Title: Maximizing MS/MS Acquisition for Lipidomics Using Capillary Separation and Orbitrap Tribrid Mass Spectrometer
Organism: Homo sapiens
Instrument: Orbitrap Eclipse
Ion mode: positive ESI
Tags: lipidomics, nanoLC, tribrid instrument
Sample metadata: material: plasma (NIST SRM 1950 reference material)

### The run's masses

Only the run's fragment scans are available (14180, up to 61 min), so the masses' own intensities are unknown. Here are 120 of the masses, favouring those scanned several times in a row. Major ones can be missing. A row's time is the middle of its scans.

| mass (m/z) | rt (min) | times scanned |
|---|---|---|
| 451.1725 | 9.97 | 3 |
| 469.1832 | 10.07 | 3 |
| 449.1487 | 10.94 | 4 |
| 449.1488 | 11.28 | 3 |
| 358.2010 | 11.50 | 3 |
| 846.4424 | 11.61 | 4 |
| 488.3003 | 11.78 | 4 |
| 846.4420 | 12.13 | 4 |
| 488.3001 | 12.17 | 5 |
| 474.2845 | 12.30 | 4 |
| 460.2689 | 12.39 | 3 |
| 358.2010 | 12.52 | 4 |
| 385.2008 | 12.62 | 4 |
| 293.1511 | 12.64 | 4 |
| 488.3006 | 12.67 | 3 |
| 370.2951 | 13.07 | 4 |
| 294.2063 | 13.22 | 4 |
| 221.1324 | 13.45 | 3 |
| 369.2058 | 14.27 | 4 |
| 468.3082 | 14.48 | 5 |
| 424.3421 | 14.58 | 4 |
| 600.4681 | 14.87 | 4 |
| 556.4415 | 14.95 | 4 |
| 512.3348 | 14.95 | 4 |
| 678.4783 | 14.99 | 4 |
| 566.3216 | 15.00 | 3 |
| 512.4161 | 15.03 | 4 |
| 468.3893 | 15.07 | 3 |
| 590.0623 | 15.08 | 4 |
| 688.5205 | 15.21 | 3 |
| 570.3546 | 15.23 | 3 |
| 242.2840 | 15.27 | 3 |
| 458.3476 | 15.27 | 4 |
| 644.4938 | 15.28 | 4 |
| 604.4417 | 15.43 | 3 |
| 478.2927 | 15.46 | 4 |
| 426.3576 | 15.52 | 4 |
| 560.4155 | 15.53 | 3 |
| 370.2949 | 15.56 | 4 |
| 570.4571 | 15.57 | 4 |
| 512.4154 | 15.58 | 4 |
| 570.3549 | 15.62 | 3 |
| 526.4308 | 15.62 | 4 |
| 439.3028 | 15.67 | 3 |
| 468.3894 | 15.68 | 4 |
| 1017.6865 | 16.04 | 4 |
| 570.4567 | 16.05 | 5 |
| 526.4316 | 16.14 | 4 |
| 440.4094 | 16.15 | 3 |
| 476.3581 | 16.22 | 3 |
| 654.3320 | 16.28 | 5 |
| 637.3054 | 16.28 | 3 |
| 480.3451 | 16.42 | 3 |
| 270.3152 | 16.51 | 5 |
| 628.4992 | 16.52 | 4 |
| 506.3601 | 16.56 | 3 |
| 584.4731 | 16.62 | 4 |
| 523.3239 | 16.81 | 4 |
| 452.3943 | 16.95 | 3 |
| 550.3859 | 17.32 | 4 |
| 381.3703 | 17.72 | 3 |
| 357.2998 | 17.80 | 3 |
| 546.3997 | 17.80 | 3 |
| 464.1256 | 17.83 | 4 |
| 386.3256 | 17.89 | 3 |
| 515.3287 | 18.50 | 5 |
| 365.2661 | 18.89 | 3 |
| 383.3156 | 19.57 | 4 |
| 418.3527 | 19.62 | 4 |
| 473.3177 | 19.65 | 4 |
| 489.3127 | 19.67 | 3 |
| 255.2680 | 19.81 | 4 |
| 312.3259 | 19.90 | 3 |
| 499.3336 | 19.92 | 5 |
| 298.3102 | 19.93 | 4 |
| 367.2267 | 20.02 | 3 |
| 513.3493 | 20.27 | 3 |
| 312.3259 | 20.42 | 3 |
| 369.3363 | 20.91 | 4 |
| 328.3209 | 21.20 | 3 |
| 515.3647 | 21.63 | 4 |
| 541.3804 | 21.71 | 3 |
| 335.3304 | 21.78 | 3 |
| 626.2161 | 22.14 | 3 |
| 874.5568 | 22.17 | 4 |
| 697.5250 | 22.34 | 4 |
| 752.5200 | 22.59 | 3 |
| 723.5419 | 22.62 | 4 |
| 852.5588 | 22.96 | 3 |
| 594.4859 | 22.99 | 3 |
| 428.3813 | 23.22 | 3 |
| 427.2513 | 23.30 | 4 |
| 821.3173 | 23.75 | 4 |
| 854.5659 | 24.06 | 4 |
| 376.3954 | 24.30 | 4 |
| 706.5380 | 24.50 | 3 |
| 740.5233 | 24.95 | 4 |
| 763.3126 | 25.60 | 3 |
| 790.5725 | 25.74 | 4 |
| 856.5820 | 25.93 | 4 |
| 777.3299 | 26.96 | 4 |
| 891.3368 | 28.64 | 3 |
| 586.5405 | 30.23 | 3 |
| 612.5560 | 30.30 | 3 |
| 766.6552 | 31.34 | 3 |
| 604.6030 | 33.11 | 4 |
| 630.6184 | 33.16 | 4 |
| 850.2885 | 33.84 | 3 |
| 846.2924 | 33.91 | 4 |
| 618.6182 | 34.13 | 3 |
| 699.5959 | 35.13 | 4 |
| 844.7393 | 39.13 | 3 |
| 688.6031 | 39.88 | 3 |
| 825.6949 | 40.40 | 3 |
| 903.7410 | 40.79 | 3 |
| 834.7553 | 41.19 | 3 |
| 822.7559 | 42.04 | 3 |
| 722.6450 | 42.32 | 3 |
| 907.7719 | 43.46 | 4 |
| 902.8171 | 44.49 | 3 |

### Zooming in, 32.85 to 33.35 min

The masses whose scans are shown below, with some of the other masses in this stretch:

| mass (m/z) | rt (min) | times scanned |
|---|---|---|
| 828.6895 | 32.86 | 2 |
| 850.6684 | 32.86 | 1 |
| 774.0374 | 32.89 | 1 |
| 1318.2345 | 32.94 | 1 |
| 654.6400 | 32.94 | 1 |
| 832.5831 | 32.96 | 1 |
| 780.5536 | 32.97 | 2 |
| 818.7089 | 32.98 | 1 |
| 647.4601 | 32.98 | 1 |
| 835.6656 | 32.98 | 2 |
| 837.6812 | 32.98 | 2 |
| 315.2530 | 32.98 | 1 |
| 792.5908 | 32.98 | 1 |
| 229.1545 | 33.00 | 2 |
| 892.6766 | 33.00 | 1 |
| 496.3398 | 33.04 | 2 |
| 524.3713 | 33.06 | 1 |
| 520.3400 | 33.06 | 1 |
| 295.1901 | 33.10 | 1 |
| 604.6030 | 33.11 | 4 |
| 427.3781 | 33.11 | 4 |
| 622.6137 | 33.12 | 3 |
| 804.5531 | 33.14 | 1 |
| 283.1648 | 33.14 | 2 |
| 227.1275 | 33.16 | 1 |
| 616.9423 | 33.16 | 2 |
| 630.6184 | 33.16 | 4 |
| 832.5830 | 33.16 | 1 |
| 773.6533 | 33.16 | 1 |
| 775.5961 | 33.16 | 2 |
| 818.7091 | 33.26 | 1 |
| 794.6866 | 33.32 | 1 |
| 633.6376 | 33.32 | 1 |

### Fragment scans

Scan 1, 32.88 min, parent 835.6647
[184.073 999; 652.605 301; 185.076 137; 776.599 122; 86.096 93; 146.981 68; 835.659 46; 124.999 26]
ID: Ion formula probably C47H93N2NaO6P+. A better scan would help confirm this.
Peaks:
835.659: precursor
146.981: C2H5NaO4P+
86.096: C5H12N+

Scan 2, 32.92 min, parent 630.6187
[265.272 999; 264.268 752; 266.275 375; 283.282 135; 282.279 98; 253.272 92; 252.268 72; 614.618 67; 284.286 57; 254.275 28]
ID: Lipid: Cer 18:1;O2/24:1 (C42H81NO3, [M+H-H2O]+).
Peaks:
282.279: C18H36NO+
264.268: C18H34N+
252.268: C17H34N+

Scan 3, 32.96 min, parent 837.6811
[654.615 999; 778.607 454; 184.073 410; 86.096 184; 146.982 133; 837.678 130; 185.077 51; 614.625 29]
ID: Probably SM 42:1;O2, C47H95N2O6P, as [M+Na]+.
Peaks:
837.678: precursor
778.607: C44H86NNaO6P+
146.982: C2H5NaO4P+
86.096: C5H12N+

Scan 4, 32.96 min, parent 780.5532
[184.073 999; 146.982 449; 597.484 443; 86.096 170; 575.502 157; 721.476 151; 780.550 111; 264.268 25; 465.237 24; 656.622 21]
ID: The ion is C42H80NNaO8P+. Class: Glycerophospholipids.
Peaks:
780.550: precursor
721.476: C39H71NaO8P+
575.502: C37H67O4+
146.982: C2H5NaO4P+
86.096: C5H12N+

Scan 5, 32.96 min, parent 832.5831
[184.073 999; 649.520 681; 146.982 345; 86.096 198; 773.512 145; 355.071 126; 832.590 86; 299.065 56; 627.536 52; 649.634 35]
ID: The ion is C46H84NNaO8P+. A better scan would help confirm this.
Peaks:
832.590: precursor
299.065: C11H17NaO6P+
146.982: C2H5NaO4P+
86.096: C5H12N+

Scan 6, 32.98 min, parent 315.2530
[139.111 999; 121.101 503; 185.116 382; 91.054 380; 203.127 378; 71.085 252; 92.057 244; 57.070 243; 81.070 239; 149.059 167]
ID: C18H35O4+; most likely C18H34O4 as [M+H]+. No structure assigned.
Peaks:
203.127: C10H19O4+
185.116: C10H17O3+
139.111: C9H15O+
121.101: C9H13+
91.054: C7H7+
81.070: C6H9+
71.085: C5H11+
57.070: C4H9+

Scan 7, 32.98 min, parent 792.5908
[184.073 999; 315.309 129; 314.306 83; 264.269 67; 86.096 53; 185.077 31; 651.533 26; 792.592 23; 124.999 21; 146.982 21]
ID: C46H83NO7P+; most likely C46H82NO7P as [M+H]+. No structure assigned.
Peaks:
792.592: precursor
184.073: C5H15NO4P+
86.096: C5H12N+

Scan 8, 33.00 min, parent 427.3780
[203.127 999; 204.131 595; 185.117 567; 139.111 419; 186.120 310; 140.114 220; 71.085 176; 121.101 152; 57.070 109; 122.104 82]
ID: C26H51O4+; most likely C26H50O4 as [M+H]+. No structure assigned.
Ranked candidates for C26H50O4 [M+H]+:
bis (2ethylhexyl) sebacate, CCCCC(CC)COC(=O)CCCCCCCCC(=O)OCC(CC)CCCC, p=0.10
Dioctyl sebacate, CCCCCCCCOC(=O)CCCCCCCCC(=O)OCCCCCCCC, p=0.10
bis(6-methylheptyl) decanedioate, CC(C)CCCCCOC(=O)CCCCCCCCC(=O)OCCCCCC(C)C, p=0.03
other, p=0.77
Peaks:
203.127: C10H19O4+
185.117: C10H17O3+
139.111: C9H15O+
121.101: C9H13+
71.085: C5H11+
57.070: C4H9+

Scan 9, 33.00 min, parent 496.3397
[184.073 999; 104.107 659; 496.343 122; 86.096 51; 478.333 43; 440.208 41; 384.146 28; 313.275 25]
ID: LPC 16:0, C24H50NO7P, [M+H]+; lysophosphatidylcholine by its class-specific fragments.
Peaks:
496.343: precursor
184.073: C5H15NO4P+
104.107: C5H14NO+
86.096: C5H12N+

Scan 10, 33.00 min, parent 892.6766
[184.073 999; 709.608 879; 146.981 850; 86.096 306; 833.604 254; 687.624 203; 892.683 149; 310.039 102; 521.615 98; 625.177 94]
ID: The ion is C50H96NNaO8P+.
Peaks:
892.683: precursor
146.981: C2H5NaO4P+
86.096: C5H12N+

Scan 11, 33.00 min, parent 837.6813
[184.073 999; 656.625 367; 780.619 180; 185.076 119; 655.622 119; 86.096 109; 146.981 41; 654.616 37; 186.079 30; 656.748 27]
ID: Ion formula probably C47H95N2NaO6P+.
Peaks:
780.619: C44H88NNaO6P+
146.981: C2H5NaO4P+
86.096: C5H12N+

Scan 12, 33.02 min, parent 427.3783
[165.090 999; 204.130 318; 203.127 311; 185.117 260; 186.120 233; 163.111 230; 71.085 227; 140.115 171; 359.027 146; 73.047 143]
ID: C26H51O4+; most likely C26H50O4 as [M+H]+. No structure assigned. Class: Fatty Acyls.
Ranked candidates for C26H50O4 [M+H]+:
Dioctyl sebacate, CCCCCCCCOC(=O)CCCCCCCCC(=O)OCCCCCCCC, p=0.25
bis (2ethylhexyl) sebacate, CCCCC(CC)COC(=O)CCCCCCCCC(=O)OCC(CC)CCCC, p=0.22
bis(6-methylheptyl) decanedioate, CC(C)CCCCCOC(=O)CCCCCCCCC(=O)OCCCCCC(C)C, p=0.04
other, p=0.49
Peaks:
203.127: C10H19O4+
185.117: C10H17O3+
165.090: C10H13O2+
163.111: C11H15O+
71.085: C5H11+

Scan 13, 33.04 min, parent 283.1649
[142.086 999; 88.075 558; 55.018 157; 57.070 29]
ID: Ion formula probably C14H23N2O4+.
Peaks:
142.086: C7H12NO2+
88.075: C4H10NO+
55.018: C3H3O+

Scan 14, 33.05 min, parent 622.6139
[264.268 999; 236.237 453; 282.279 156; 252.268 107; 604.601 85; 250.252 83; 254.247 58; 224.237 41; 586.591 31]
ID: Level 3: Cer 40:1;O2 | C40H79NO3 | [M+H]+.
Peaks:
604.601: C40H78NO2+
282.279: C18H36NO+
264.268: C18H34N+
254.247: C16H32NO+
252.268: C17H34N+
250.252: C17H32N+
236.237: C16H30N+
224.237: C15H30N+

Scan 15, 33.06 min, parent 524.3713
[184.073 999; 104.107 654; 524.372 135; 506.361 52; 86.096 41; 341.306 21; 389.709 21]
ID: Level 3: LPC 18:0 | C26H54NO7P | [M+H]+.
Peaks:
524.372: precursor
506.361: C26H53NO6P+
184.073: C5H15NO4P+
104.107: C5H14NO+
86.096: C5H12N+

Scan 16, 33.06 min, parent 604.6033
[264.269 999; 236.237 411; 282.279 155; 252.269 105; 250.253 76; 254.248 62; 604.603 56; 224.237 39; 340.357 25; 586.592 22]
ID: Appears at about the same time as scan 14, and the two masses fit one molecule, C40H79NO3, as [M+H]+ there and [M+H-H2O]+ here. [M+H-H2O]+ of Cer 40:1;O2, C40H79NO3 (rule-based lipid annotation).
Peaks:
604.603: precursor
282.279: C18H36NO+
264.269: C18H34N+
254.248: C16H32NO+
252.269: C17H34N+
250.253: C17H32N+
236.237: C16H30N+

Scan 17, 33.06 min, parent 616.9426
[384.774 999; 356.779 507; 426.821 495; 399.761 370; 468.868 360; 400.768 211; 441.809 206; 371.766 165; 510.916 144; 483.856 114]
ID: Reads as inorganic or metal-containing ion.

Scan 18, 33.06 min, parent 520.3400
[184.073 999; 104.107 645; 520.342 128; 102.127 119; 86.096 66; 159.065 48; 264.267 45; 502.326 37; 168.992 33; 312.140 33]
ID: Level 3: LPC 18:2 | C26H50NO7P | [M+H]+.
Peaks:
520.342: precursor
264.267: C18H34N+
184.073: C5H15NO4P+
159.065: C7H11O4+
104.107: C5H14NO+
102.127: C6H16N+
86.096: C5H12N+

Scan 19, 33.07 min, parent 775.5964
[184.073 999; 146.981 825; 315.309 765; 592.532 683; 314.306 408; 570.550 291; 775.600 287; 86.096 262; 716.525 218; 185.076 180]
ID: Tentatively the lipid PC 34:2 (C42H80NO8P, [M+NH4]+).

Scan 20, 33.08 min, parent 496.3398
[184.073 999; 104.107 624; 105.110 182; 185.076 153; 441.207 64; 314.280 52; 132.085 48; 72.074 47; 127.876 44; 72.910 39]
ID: Lipid: LPC 16:0 (C24H50NO7P, [M+H]+).
Peaks:
184.073: C5H15NO4P+
104.107: C5H14NO+

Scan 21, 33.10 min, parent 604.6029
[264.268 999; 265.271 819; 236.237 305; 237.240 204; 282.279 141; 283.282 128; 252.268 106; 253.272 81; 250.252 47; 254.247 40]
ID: Comes out with scan 14, and the two masses fit one molecule, C40H79NO3, as [M+H]+ there and [M+H-H2O]+ here. Fragments are those of a ceramide. Mass fits Cer 40:1;O2, C40H79NO3, as [M+H-H2O]+.
Peaks:
282.279: C18H36NO+
264.268: C18H34N+
254.247: C16H32NO+
252.268: C17H34N+
250.252: C17H32N+
236.237: C16H30N+

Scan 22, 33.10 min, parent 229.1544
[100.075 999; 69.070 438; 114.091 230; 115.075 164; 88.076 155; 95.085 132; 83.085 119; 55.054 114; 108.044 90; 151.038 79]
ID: Ion formula probably C11H21N2O3+.
Peaks:
115.075: C6H11O2+
114.091: C6H12NO+
108.044: C6H6NO+
100.075: C5H10NO+
95.085: C7H11+
88.076: C4H10NO+
83.085: C6H11+
69.070: C5H9+
55.054: C4H7+

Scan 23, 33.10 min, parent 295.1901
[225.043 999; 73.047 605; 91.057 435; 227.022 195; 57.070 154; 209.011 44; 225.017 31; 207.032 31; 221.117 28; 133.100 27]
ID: Reads as siloxane background ion.

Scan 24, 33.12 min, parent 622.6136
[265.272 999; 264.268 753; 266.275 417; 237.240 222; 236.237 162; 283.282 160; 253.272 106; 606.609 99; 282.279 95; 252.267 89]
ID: [M+H]+ of Cer 18:1;O2/22:0, C40H79NO3 (rule-based lipid annotation).
Peaks:
282.279: C18H36NO+
264.268: C18H34N+
252.267: C17H34N+
236.237: C16H30N+

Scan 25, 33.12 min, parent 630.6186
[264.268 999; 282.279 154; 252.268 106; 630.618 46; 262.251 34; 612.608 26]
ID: The fragments point to ceramide: Cer 18:1;O2/24:1, C42H81NO3, [M+H-H2O]+.
Peaks:
630.618: precursor
282.279: C18H36NO+
264.268: C18H34N+
252.268: C17H34N+

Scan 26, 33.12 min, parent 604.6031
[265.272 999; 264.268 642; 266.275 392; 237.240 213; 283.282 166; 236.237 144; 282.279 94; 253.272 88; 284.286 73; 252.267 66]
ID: Comes out with scan 14, and the two masses fit one molecule, C40H79NO3, as [M+H]+ there and [M+H-H2O]+ here. The fragments point to ceramide: Cer 18:1;O2/22:0, C40H79NO3, [M+H-H2O]+.
Peaks:
282.279: C18H36NO+
264.268: C18H34N+
252.267: C17H34N+
236.237: C16H30N+

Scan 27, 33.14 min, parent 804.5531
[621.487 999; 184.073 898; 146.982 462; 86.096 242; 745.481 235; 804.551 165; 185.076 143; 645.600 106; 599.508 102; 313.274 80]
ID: Ion formula probably C44H80NNaO8P+. Class: Glycerophospholipids.
Peaks:
804.551: precursor
621.487: C41H65O4+
313.274: C19H37O3+
146.982: C2H5NaO4P+
86.096: C5H12N+

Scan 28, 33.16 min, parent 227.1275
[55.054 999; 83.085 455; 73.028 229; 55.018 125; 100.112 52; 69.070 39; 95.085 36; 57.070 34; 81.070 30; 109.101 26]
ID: C12H19O4+; most likely C12H18O4 as [M+H]+. No structure assigned.
Ranked candidates for C12H18O4 [M+H]+:
1,6-Bis(acryloyloxy)hexane, C=CC(=O)OCCCCCCOC(=O)C=C, p=0.49
(3-methyl-5-prop-2-enoyloxypentyl) prop-2-enoate, C=CC(=O)OCCC(C)CCOC(=O)C=C, p=0.07
2-prop-2-enoyloxyhexyl prop-2-enoate, C=CC(=O)OCC(CCCC)OC(=O)C=C, p=0.04
5-prop-2-enoyloxyhexyl prop-2-enoate, C=CC(=O)OCCCCC(C)OC(=O)C=C, p=0.04
other, p=0.36
Peaks:
83.085: C6H11+
73.028: C3H5O2+
55.054: C4H7+
55.018: C3H3O+

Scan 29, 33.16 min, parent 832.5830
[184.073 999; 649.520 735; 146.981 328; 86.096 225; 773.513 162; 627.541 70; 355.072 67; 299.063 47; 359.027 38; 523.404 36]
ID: Ion formula probably C46H84NNaO8P+.
Peaks:
649.520: C43H69O4+
146.981: C2H5NaO4P+
86.096: C5H12N+

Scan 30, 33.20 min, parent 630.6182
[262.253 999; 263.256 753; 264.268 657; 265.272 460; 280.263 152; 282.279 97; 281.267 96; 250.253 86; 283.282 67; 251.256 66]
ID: [M+H-H2O]+ of Cer 42:2;O2, C42H81NO3 (rule-based lipid annotation). Only the total of carbons and double bonds is known.
Peaks:
282.279: C18H36NO+
280.263: C18H34NO+
264.268: C18H34N+
262.253: C18H32N+
250.253: C17H32N+

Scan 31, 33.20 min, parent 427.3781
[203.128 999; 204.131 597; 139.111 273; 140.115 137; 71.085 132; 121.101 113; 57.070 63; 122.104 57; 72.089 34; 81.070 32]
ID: C26H51O4+; most likely C26H50O4 as [M+H]+. No structure assigned.
Peaks:
203.128: C10H19O4+
139.111: C9H15O+
121.101: C9H13+
71.085: C5H11+
57.070: C4H9+

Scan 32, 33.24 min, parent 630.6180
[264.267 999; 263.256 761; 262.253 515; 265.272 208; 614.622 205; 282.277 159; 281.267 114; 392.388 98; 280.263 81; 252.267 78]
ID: Fragments are those of a ceramide. Mass fits Cer 42:2;O2, C42H81NO3, as [M+H-H2O]+.
Peaks:
392.388: C26H50NO+
280.263: C18H34NO+
264.267: C18H34N+
262.253: C18H32N+

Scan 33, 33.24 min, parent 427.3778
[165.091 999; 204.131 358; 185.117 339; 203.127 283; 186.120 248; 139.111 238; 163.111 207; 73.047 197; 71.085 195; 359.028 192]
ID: C26H51O4+; most likely C26H50O4 as [M+H]+. No structure assigned. Class: Fatty Acyls.
Ranked candidates for C26H50O4 [M+H]+:
Dioctyl sebacate, CCCCCCCCOC(=O)CCCCCCCCC(=O)OCCCCCCCC, p=0.25
bis (2ethylhexyl) sebacate, CCCCC(CC)COC(=O)CCCCCCCCC(=O)OCC(CC)CCCC, p=0.22
bis(6-methylheptyl) decanedioate, CC(C)CCCCCOC(=O)CCCCCCCCC(=O)OCCCCCC(C)C, p=0.04
other, p=0.49
Peaks:
203.127: C10H19O4+
185.117: C10H17O3+
165.091: C10H13O2+
163.111: C11H15O+
139.111: C9H15O+
71.085: C5H11+

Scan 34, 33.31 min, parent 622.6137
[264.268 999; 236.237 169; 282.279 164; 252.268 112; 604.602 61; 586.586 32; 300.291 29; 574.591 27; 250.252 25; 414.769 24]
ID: [M+H]+ of Cer 18:1;O2/22:0, C40H79NO3 (rule-based lipid annotation).
Peaks:
604.602: C40H78NO2+
282.279: C18H36NO+
264.268: C18H34N+
252.268: C17H34N+
236.237: C16H30N+

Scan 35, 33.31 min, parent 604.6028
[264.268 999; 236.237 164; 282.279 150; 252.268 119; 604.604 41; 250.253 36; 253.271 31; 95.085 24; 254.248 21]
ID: This mass peaks at the same time as that of scan 14, and the two masses fit one molecule, C40H79NO3, as [M+H]+ there and [M+H-H2O]+ here. Cer 18:1;O2/22:0, C40H79NO3, [M+H-H2O]+; ceramide by its class-specific fragments.
Peaks:
604.604: precursor
282.279: C18H36NO+
264.268: C18H34N+
252.268: C17H34N+
236.237: C16H30N+

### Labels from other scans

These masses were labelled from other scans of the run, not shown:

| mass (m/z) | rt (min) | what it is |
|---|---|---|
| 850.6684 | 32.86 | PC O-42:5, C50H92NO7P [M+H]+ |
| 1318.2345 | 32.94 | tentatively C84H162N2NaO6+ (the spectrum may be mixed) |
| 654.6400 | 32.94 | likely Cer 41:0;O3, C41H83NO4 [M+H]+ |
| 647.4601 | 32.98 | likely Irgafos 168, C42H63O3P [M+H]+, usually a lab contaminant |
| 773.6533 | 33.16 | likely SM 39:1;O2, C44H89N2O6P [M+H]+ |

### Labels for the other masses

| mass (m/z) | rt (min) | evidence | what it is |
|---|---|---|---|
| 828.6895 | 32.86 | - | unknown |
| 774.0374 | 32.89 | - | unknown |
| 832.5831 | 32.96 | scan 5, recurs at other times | probably C46H84NNaO8P+ (perhaps background, or a peak's tail) |
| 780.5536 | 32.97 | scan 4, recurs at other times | C42H80NNaO8P+ (perhaps background, or a peak's tail) |
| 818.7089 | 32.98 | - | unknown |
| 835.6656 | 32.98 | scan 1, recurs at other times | tentatively C47H93N2NaO6P+ (perhaps background, or a peak's tail) |
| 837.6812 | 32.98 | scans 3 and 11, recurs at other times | likely SM 42:1;O2, C47H95N2O6P [M+Na]+ (perhaps background, or a peak's tail) |
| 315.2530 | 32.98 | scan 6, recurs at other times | probably C18H34O4 [M+H]+ (perhaps background, or a peak's tail) |
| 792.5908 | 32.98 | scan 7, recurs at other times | probably C46H82NO7P [M+H]+ (perhaps background, or a peak's tail) |
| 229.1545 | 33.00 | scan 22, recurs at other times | tentatively C11H21N2O3+ (perhaps background, or a peak's tail) |
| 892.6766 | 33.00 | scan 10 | C50H96NNaO8P+ |
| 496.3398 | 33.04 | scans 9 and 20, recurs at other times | LPC 16:0, C24H50NO7P [M+H]+ (perhaps background, or a peak's tail) |
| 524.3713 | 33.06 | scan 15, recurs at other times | LPC 18:0, C26H54NO7P [M+H]+ (perhaps background, or a peak's tail) |
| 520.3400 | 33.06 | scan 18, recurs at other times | LPC 18:2, C26H50NO7P [M+H]+ (perhaps background, or a peak's tail) |
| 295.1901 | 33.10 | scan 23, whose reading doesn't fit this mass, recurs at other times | unknown (perhaps background, or a peak's tail) |
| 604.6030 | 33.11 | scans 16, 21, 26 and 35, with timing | probably [M+H-H2O]+ of the molecule that gives 622.6137 (Cer 40:1;O2) |
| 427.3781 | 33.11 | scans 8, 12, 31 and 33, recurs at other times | probably C26H50O4 [M+H]+ (perhaps background, or a peak's tail) |
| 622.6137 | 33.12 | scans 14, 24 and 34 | Cer 40:1;O2, C40H79NO3 [M+H]+ |
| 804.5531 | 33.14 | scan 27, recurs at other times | tentatively C44H80NNaO8P+ (perhaps background, or a peak's tail) |
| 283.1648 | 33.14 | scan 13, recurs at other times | tentatively C14H23N2O4+ (perhaps background, or a peak's tail) |
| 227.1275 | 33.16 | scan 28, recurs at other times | probably C12H18O4 [M+H]+ (perhaps background, or a peak's tail) |
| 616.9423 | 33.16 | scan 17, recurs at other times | probably an inorganic or metal-containing ion (perhaps background, or a peak's tail) |
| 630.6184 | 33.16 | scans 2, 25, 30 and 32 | Cer 18:1;O2/24:1, C42H81NO3 [M+H-H2O]+ |
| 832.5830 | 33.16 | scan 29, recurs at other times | tentatively C46H84NNaO8P+ (perhaps background, or a peak's tail) |
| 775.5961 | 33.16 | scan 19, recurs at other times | tentatively PC 34:2, C42H80NO8P [M+NH4]+ (perhaps background, or a peak's tail) |
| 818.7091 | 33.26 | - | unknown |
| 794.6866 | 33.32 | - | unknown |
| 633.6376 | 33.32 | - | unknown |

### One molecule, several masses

- At 33.12 min, 2 masses probably come from one molecule, Cer 40:1;O2 (C40H79NO3): 622.6137 [M+H]+ and 604.6030 [M+H-H2O]+.